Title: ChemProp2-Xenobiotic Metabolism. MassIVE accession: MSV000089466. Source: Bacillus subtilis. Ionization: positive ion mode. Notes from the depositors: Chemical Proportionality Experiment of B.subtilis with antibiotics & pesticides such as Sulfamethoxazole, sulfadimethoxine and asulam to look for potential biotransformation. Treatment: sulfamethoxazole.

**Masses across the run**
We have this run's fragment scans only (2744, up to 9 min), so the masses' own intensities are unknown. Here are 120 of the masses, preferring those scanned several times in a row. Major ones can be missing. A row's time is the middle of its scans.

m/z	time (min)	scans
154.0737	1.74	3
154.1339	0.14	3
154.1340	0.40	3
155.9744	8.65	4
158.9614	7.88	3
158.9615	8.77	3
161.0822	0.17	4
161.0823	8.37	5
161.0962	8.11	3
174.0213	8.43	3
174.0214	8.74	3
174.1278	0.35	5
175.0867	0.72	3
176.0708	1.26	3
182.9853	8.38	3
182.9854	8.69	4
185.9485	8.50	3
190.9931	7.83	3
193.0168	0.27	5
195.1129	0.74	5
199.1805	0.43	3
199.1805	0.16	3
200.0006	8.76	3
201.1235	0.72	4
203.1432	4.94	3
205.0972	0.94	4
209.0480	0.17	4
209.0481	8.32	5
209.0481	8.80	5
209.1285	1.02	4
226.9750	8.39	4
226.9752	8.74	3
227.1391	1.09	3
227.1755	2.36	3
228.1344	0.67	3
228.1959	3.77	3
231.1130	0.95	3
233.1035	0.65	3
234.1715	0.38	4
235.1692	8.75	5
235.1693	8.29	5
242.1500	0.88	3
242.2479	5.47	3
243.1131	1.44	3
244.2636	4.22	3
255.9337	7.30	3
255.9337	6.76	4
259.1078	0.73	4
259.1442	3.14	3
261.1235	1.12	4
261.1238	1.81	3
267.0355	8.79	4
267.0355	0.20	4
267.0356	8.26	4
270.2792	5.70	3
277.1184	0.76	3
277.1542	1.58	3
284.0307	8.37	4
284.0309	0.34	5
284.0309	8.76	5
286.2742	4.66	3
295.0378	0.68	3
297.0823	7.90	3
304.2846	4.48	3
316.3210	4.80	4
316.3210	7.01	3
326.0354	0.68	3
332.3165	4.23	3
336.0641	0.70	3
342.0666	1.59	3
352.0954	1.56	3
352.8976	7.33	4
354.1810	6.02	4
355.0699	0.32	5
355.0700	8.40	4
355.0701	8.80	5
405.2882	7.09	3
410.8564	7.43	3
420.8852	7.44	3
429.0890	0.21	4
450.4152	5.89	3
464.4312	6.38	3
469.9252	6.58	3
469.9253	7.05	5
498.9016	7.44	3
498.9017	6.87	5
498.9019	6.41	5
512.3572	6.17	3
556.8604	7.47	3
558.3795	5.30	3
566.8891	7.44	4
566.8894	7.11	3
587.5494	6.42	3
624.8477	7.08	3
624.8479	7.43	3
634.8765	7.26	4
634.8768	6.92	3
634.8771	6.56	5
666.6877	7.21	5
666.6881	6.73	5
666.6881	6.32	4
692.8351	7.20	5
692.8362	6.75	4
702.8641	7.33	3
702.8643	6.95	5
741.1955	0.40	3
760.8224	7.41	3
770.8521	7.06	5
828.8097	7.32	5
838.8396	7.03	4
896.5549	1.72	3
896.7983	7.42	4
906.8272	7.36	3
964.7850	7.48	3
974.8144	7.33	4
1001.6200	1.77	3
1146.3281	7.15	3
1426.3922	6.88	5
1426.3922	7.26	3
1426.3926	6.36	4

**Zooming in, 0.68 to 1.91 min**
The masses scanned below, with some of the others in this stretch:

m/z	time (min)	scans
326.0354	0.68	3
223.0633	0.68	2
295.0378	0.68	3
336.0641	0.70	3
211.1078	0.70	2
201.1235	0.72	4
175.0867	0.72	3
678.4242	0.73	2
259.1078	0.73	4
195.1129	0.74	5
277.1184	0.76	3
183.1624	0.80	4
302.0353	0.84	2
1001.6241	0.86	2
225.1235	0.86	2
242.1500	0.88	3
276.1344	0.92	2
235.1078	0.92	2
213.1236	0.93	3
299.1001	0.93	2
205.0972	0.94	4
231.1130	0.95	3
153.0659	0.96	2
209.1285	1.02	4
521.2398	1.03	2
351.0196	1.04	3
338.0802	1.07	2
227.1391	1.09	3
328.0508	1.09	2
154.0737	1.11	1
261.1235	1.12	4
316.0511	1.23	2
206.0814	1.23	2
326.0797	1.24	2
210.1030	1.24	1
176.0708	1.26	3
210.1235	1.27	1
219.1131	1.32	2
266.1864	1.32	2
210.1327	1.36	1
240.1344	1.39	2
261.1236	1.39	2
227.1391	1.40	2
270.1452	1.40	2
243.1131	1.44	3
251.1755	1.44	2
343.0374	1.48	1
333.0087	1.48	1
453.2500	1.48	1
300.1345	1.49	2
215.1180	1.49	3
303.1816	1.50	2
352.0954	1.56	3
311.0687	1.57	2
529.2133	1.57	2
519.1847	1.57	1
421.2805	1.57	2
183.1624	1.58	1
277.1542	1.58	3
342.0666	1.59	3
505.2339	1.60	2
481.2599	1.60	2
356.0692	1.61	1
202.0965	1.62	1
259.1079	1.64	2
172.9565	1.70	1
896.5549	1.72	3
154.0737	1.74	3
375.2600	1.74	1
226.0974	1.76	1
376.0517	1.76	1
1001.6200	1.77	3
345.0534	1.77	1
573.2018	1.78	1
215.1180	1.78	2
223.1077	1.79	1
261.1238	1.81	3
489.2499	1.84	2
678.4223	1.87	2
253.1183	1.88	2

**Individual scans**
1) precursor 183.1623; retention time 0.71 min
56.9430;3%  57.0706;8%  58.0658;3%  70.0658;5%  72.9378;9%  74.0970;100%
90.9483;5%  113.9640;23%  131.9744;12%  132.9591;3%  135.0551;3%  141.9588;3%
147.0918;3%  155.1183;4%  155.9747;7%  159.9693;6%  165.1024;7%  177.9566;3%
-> By mass alone: 74.0970 C4H12N+. No formula scored well. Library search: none.

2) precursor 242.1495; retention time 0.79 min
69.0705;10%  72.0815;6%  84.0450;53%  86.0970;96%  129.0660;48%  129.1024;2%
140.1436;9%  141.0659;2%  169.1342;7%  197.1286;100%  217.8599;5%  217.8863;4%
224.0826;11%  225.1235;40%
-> [M+H]+ of C11H19N3O3; a weak lead is CC(C)CC1NC(=O)C(CCC(N)=O)NC1=O or something close to it. Likely class: Carboxylic acids and derivatives.
Peak assignments:
- 225.1235 C11H17N2O3+ (loss of NH3)
- 197.1286 C10H17N2O2+ (loss of CH3NO)
- 169.1342 C9H17N2O+ (loss of C2H3NO2)
- 140.1436 C9H18N+
- 129.0660 C5H9N2O2+
- 86.0970 C5H12N+
- 84.0450 C4H6NO+
- 72.0815 C4H10N+
- 69.0705 C5H9+

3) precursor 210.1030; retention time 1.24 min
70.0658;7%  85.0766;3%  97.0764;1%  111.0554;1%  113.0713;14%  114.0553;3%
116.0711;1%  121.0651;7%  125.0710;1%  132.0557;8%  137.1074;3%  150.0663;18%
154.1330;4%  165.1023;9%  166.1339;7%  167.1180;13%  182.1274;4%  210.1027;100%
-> Mass differences fit C6H6 to 132.0557. By mass alone: 132.0557 C7H6N3+, 85.0766 C4H9N2+. No formula scored well. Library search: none.

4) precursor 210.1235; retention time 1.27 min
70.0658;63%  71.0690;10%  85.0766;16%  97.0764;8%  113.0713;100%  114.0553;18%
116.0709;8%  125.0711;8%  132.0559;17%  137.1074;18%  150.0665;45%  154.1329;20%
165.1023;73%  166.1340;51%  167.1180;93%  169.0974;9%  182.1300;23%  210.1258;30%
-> Ion formula probably C10H16N3O2+.
Peak assignments:
- 210.1258 C10H16N3O2+ (precursor)
- 182.1300 C9H16N3O+ (loss of CO)
- 169.0974 C8H13N2O2+ (loss of C2H3N)
- 167.1180 C9H15N2O+ (loss of HNCO)
- 166.1340 C9H16N3+ (loss of CO2)
- 165.1023 C9H13N2O+ (loss of CH3NO)
- 150.0665 C7H8N3O+ (loss of C3H8O)
- 137.1074 C8H13N2+ (loss of C2H3NO2)
- 132.0559 C7H6N3+
- 125.0711 C6H9N2O+ (loss of C4H7NO)
- 116.0709 C5H10NO2+ (loss of C5H6N2)
- 114.0553 C5H8NO2+ (loss of C5H8N2)
- 113.0713 C5H9N2O+ (loss of C5H7NO)
- 97.0764 C5H9N2+
- 85.0766 C4H9N2+
- 70.0658 C4H8N+

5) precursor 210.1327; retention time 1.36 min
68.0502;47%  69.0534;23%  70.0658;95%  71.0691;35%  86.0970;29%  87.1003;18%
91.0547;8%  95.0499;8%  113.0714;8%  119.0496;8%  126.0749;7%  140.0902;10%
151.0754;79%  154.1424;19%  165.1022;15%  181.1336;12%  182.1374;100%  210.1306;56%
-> Mass differences fit CO to 182.1374. By mass alone: 113.0714 C5H9N2O+, 91.0547 C7H7+, 86.0970 C5H12N+. Often a marker: 86.0970 (leucine or isoleucine immonium); isomers are possible. No formula scored well. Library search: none.

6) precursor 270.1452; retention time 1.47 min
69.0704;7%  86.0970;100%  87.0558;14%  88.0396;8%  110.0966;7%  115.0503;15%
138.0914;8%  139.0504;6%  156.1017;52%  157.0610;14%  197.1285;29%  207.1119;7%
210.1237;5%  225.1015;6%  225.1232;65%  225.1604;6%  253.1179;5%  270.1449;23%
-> Ion formula probably C12H20N3O4+.
Peak assignments:
- 270.1449 C12H20N3O4+ (precursor)
- 253.1179 C12H17N2O4+ (loss of NH3)
- 225.1232 C11H17N2O3+ (loss of CH3NO)
- 210.1237 C10H16N3O2+ (loss of C2H4O2)
- 197.1285 C10H17N2O2+ (loss of C2H3NO2)
- 157.0610 C6H9N2O3+
- 156.1017 C8H14NO2+
- 139.0504 C6H7N2O2+
- 138.0914 C8H12NO+
- 115.0503 C4H7N2O2+
- 110.0966 C7H12N+
- 88.0396 C3H6NO2+
- 87.0558 C3H7N2O+
- 86.0970 C5H12N+
- 69.0704 C5H9+

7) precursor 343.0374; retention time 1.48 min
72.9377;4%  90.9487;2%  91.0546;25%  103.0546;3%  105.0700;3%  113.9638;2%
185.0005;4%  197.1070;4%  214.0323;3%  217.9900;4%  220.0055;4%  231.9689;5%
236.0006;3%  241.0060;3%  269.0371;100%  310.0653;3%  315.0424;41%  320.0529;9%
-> Mass differences fit CO to 315.0424, C2H2O3 to 269.0371. By mass alone: 91.0546 C7H7+. Often a marker: 91.0546 (benzyl or tropylium); isomers are possible. No formula scored well. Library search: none.

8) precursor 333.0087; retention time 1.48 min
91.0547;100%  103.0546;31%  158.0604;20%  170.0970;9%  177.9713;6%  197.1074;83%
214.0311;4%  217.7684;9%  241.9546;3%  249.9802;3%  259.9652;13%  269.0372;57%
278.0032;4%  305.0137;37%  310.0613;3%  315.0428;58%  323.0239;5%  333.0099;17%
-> Mass differences fit CO to 305.0137. By mass alone: 103.0546 C8H7+, 91.0547 C7H7+. Often a marker: 91.0547 (benzyl or tropylium); isomers are possible. No formula scored well. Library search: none.

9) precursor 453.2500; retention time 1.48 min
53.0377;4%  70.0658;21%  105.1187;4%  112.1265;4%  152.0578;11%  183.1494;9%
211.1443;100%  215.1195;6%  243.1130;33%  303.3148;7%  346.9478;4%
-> Ion formula probably C25H33N4O4+.
Peak assignments:
- 243.1130 C14H15N2O2+
- 211.1443 C11H19N2O2+
- 183.1494 C10H19N2O+
- 152.0578 C7H8N2O2+•
- 70.0658 C4H8N+
- 53.0377 C4H5+

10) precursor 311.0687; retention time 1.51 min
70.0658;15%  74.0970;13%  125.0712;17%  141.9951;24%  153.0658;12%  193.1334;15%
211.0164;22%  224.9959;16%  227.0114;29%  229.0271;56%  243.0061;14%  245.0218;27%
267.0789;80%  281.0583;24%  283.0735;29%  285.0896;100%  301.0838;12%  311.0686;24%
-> Likely iron adduct ion: FeC12H19N2O4+.

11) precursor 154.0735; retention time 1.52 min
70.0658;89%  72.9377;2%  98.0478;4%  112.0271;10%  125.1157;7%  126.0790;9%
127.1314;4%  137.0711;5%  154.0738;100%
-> Mass differences fit C3H6 to 112.0271. By mass alone: 137.0711 C7H9N2O+. No formula scored well. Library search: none.

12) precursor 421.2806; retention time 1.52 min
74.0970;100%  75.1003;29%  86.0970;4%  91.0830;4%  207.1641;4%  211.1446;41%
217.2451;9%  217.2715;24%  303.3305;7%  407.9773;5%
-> Ion formula C22H37N4O4+; adduct and structure open. A better scan would help confirm this.
Peak assignments:
- 211.1446 C11H19N2O2+
- 86.0970 C5H12N+
- 74.0970 C4H12N+

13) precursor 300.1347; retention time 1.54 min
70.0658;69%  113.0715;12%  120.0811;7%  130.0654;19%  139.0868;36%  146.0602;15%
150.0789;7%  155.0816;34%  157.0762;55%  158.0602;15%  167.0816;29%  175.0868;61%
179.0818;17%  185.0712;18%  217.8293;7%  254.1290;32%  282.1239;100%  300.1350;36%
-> [M+H]+ of C16H17N3O3; a weak lead is O=C1C2CC3(O)c4ccccc4NC3N2C(=O)C2CCCN12 or something close to it. Likely class: Indoles and derivatives.
Peak assignments:
- 300.1350 C16H18N3O3+ (precursor)
- 282.1239 C16H16N3O2+ (loss of H2O)
- 254.1290 C15H16N3O+ (loss of CH2O2)
- 185.0712 C11H9N2O+
- 179.0818 C9H11N2O2+
- 175.0868 C10H11N2O+
- 167.0816 C8H11N2O2+
- 158.0602 C10H8NO+
- 157.0762 C10H9N2+
- 155.0816 C7H11N2O2+
- 146.0602 C9H8NO+
- 139.0868 C7H11N2O+
- 130.0654 C9H8N+
- 120.0811 C8H10N+
- 113.0715 C5H9N2O+
- 70.0658 C4H8N+

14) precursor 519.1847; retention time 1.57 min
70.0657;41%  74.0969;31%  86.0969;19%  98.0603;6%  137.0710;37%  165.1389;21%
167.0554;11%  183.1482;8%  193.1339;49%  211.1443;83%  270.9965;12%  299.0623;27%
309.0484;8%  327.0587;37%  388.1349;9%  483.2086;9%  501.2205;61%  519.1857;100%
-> Mass differences fit HCl to 483.2086. By mass alone: 165.1389 C10H17N2+, 137.0710 C7H9N2O+, 98.0603 C5H8NO+, 86.0969 C5H12N+, 74.0969 C4H12N+, 70.0657 C4H8N+. Often a marker: 86.0969 (leucine or isoleucine immonium), 70.0657 (proline immonium); isomers are possible. No formula scored well. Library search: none.

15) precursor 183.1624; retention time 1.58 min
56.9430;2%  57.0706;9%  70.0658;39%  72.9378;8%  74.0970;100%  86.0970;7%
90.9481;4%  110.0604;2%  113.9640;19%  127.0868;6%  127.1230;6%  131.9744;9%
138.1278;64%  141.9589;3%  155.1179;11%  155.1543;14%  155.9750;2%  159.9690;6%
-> By mass alone: 155.1543 C9H19N2+, 138.1278 C9H16N+, 127.1230 C7H15N2+, 86.0970 C5H12N+, 74.0970 C4H12N+. No formula scored well. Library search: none.

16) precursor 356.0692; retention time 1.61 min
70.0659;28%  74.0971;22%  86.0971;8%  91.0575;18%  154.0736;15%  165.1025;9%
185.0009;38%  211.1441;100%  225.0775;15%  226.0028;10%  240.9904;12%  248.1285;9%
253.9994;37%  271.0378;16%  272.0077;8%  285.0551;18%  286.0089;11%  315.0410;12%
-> No formula scored well. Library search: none.

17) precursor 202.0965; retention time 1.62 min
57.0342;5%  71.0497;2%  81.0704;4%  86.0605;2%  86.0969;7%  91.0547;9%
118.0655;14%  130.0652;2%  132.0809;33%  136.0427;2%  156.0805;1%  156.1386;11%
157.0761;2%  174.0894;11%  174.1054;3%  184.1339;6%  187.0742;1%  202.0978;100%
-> By mass alone: 157.0761 C10H9N2+, 132.0809 C9H10N+, 118.0655 C8H8N+, 91.0547 C7H7+, 86.0969 C5H12N+, 81.0704 C6H9+, 71.0497 C4H7O+. Often a marker: 91.0547 (benzyl or tropylium), 86.0969 (leucine or isoleucine immonium); isomers are possible. No formula scored well. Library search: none.

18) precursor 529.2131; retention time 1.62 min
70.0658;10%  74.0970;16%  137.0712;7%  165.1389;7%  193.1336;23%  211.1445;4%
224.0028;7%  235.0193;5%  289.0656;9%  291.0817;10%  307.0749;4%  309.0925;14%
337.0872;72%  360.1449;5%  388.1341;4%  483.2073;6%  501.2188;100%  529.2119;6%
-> Mass differences fit CO to 501.2188. By mass alone: 165.1389 C10H17N2+, 137.0712 C7H9N2O+, 74.0970 C4H12N+. No formula scored well. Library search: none.

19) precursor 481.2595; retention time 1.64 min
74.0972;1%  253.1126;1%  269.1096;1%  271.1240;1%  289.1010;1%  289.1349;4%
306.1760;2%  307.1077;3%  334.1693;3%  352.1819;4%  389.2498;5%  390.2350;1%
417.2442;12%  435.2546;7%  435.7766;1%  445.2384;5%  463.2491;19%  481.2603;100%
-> Mass differences fit H2O to 463.2491, 2 H2O to 445.2384, CH2O2 to 435.2546, CH2O2 + H2O to 417.2442. No formula scored well. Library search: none.

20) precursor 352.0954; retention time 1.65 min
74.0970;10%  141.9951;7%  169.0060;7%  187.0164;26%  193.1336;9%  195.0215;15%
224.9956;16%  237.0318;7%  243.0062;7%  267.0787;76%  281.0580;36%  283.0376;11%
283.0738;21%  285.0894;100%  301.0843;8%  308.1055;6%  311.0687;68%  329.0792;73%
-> Likely iron adduct ion: FeC14H22N3O4+.

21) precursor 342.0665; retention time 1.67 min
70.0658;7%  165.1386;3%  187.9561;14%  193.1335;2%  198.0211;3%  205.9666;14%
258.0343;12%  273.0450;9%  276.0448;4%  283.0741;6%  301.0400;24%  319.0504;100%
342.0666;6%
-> Reads as metal adduct ion.

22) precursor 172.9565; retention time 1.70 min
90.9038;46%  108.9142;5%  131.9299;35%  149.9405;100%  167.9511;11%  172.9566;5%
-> Reads as inorganic or metal-containing ion.

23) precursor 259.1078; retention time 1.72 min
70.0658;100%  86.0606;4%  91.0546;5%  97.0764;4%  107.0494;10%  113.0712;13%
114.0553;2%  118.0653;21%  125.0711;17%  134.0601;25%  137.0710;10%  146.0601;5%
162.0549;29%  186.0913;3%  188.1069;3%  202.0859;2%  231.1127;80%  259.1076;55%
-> Ion C14H15N2O3+, likely [M+H]+ of C14H14N2O3; structure open.
Peak assignments:
- 259.1076 C14H15N2O3+ (precursor)
- 231.1127 C13H15N2O2+ (loss of CO)
- 162.0549 C9H8NO2+ (loss of C5H7NO)
- 146.0601 C9H8NO+
- 137.0710 C7H9N2O+
- 134.0601 C8H8NO+
- 125.0711 C6H9N2O+
- 118.0653 C8H8N+
- 113.0712 C5H9N2O+
- 107.0494 C7H7O+
- 97.0764 C5H9N2+
- 91.0546 C7H7+
- 70.0658 C4H8N+
Candidates for C14H14N2O3 [M+H]+, with the chance of each:
- O=C1NC(=Cc2ccc(O)cc2)C(=O)N2CCCC12 (in silico), p=13%
- O=C1C(=Cc2ccccc2)NC(=O)C2(O)CCCN12, p=3%
- none of these, p=84%

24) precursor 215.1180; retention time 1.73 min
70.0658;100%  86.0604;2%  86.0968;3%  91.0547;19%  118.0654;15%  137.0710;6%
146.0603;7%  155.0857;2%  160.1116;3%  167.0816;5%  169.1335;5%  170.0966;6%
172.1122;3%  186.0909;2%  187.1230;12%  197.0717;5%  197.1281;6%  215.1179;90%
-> Ion C13H15N2O+, likely [M+H]+ of C13H14N2O; structure open.
Peak assignments:
- 215.1179 C13H15N2O+ (precursor)
- 187.1230 C12H15N2+ (loss of CO)
- 170.0966 C12H12N+ (loss of CH3NO)
- 146.0603 C9H8NO+ (loss of C4H7N)
- 137.0710 C7H9N2O+ (loss of C6H6)
- 118.0654 C8H8N+ (loss of C5H7NO)
- 91.0547 C7H7+
- 70.0658 C4H8N+
Candidates for C13H14N2O [M+H]+, with the chance of each:
- C#Cc1ccccc1NC(=O)C1CCCN1 (in silico), p=9%
- O=C1NC(=Cc2ccccc2)N2CCCC12 (in silico), p=4%
- none of these, p=87%

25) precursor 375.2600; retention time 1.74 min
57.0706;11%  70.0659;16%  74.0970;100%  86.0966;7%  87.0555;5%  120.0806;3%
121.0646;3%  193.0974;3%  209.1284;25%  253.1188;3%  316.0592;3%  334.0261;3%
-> By mass alone: 86.0966 C5H12N+, 74.0970 C4H12N+. Formula candidates: C17H35N4O5+, score 0.11. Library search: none.

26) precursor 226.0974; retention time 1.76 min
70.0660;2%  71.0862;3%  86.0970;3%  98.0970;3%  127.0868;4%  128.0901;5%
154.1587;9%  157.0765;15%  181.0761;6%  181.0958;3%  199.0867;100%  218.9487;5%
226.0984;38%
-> Ion C13H12N3O+, likely [M+H]+ of C13H11N3O; structure open.
Peak assignments:
- 226.0984 C13H12N3O+ (precursor)
- 199.0867 C12H11N2O+ (loss of HCN)
- 181.0761 C12H9N2+ (loss of CH3NO)
- 157.0765 C10H9N2+ (loss of C3H3NO)
Candidates for C13H11N3O [M+H]+, with the chance of each:
- 1-methyl-9H-pyrido[3,4-b]indole-3-carboxamide, Cc1nc(C(N)=O)cc2c1[nH]c1ccccc12, p=41%
- none of these, p=59%

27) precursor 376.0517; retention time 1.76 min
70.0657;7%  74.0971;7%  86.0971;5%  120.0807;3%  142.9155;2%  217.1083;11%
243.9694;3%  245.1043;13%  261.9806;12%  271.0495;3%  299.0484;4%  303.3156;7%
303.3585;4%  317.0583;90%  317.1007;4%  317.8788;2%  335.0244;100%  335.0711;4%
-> By mass alone: 86.0971 C5H12N+, 70.0657 C4H8N+. No formula scored well. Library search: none.

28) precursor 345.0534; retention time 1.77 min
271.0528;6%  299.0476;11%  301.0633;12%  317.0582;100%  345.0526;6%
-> Mass differences fit CO to 317.0582, CO2 to 301.0633, CH2O2 to 299.0476. No formula scored well. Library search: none.

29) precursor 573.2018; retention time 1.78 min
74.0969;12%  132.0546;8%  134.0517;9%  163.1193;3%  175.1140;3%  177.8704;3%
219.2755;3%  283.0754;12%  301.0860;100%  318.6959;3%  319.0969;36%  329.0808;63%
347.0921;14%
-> By mass alone: 74.0969 C4H12N+. Formula candidates: C35H29N2O6+, score 0.25; C27H33N4O8S+, score 0.15. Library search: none.

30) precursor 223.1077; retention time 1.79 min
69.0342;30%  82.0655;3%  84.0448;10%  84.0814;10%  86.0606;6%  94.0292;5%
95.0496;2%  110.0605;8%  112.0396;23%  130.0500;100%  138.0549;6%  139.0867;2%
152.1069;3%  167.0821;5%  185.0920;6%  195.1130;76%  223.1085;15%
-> Ion formula probably C11H15N2O3+.
Peak assignments:
- 223.1085 C11H15N2O3+ (precursor)
- 195.1130 C10H15N2O2+ (loss of CO)
- 185.0920 C8H13N2O3+ (loss of C3H2)
- 167.0821 C8H11N2O2+ (loss of C3H4O)
- 138.0549 C7H8NO2+ (loss of C4H7NO)
- 130.0500 C5H8NO3+ (loss of C6H7N)
- 112.0396 C5H6NO2+
- 110.0605 C6H8NO+
- 94.0292 C5H4NO+
- 86.0606 C4H8NO+
- 84.0814 C5H10N+
- 84.0448 C4H6NO+
- 69.0342 C4H5O+

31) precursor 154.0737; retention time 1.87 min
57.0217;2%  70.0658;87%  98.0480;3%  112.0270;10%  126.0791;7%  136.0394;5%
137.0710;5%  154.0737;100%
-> Mass differences fit C3H6 to 112.0270. By mass alone: 137.0710 C7H9N2O+. No formula scored well. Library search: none.

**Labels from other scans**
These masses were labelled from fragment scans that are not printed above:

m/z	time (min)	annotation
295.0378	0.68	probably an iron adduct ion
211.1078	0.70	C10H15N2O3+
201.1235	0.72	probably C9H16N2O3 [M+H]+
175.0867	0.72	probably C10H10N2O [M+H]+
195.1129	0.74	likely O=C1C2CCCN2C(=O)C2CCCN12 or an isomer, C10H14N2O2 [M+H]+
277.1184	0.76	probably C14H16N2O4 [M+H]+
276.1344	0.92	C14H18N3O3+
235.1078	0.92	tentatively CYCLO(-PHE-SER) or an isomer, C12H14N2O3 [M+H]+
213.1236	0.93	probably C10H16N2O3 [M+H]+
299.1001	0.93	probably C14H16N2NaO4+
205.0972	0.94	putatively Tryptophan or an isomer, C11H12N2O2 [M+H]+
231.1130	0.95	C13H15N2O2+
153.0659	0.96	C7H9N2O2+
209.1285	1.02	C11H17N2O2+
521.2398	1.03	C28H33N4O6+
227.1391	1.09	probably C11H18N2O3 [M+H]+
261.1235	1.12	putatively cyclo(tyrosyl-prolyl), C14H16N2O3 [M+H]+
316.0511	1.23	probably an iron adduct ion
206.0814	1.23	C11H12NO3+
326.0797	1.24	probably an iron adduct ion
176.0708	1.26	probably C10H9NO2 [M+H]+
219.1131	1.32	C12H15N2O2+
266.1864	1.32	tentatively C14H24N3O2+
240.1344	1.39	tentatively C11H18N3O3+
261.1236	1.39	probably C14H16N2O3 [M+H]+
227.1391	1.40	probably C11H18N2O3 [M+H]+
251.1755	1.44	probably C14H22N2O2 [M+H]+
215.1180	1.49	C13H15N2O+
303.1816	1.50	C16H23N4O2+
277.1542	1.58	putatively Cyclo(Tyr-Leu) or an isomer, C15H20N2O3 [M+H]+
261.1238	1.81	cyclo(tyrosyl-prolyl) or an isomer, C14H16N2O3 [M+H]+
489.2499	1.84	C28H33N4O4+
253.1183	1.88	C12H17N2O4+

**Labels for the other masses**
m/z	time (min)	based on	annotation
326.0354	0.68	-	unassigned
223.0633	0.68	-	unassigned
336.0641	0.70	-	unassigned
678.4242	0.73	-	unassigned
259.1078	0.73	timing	probably [M+H-H2O]+ of the molecule that gives 277.1184 (C14H16N2O4)
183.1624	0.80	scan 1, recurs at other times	unassigned (perhaps background, or a peak's tail)
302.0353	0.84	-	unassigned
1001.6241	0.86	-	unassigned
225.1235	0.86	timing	probably [M+H-NH3]+ of the molecule that gives 242.1500 (tentatively CC(C)CC1NC(=O)C(CCC(N)=O)NC1=O or an isomer)
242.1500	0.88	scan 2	tentatively CC(C)CC1NC(=O)C(CCC(N)=O)NC1=O or an isomer, C11H19N3O3 [M+H]+
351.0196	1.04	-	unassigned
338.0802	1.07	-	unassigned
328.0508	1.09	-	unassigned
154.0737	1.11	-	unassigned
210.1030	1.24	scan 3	unassigned
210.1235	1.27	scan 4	tentatively C10H16N3O2+
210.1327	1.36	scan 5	unassigned
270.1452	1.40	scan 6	tentatively C12H20N3O4+
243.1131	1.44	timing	probably [M+H-H2O]+ of the molecule that gives 261.1236 (C14H16N2O3)
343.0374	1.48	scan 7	unassigned
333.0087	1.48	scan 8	unassigned
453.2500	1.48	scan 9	tentatively C25H33N4O4+
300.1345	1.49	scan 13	tentatively O=C1C2CC3(O)c4ccccc4NC3N2C(=O)C2CCCN12 or an isomer, C16H17N3O3 [M+H]+
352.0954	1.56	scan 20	probably an iron adduct ion
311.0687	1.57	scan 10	probably an iron adduct ion
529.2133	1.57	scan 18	unassigned
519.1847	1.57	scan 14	unassigned
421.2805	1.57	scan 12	probably C22H37N4O4+
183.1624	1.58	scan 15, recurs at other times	unassigned (perhaps background, or a peak's tail)
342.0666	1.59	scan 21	probably a metal adduct ion
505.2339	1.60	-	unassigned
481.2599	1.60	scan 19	unassigned
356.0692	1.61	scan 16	unassigned
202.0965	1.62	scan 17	unassigned
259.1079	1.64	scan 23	probably C14H14N2O3 [M+H]+
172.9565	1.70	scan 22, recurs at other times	probably an inorganic or metal-containing ion (perhaps background, or a peak's tail)
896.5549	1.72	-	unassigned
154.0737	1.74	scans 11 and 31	unassigned
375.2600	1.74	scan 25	unassigned
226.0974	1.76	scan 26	probably C13H11N3O [M+H]+
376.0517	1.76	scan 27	unassigned
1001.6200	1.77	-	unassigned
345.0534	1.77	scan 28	unassigned
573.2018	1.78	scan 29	unassigned
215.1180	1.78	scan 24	probably C13H14N2O [M+H]+
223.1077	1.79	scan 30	tentatively C11H15N2O3+
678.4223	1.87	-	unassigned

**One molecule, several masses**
- At 0.76 min, 2 masses probably come from one molecule, C14H16N2O4: 277.1184 [M+H]+ and 259.1078 [M+H-H2O]+.
- At 0.88 min, 2 masses probably come from one molecule, tentatively CC(C)CC1NC(=O)C(CCC(N)=O)NC1=O or an isomer (C11H19N3O3): 242.1500 [M+H]+ and 225.1235 [M+H-NH3]+.
- At 1.39 min, 2 masses probably come from one molecule, C14H16N2O3: 261.1236 [M+H]+ and 243.1131 [M+H-H2O]+.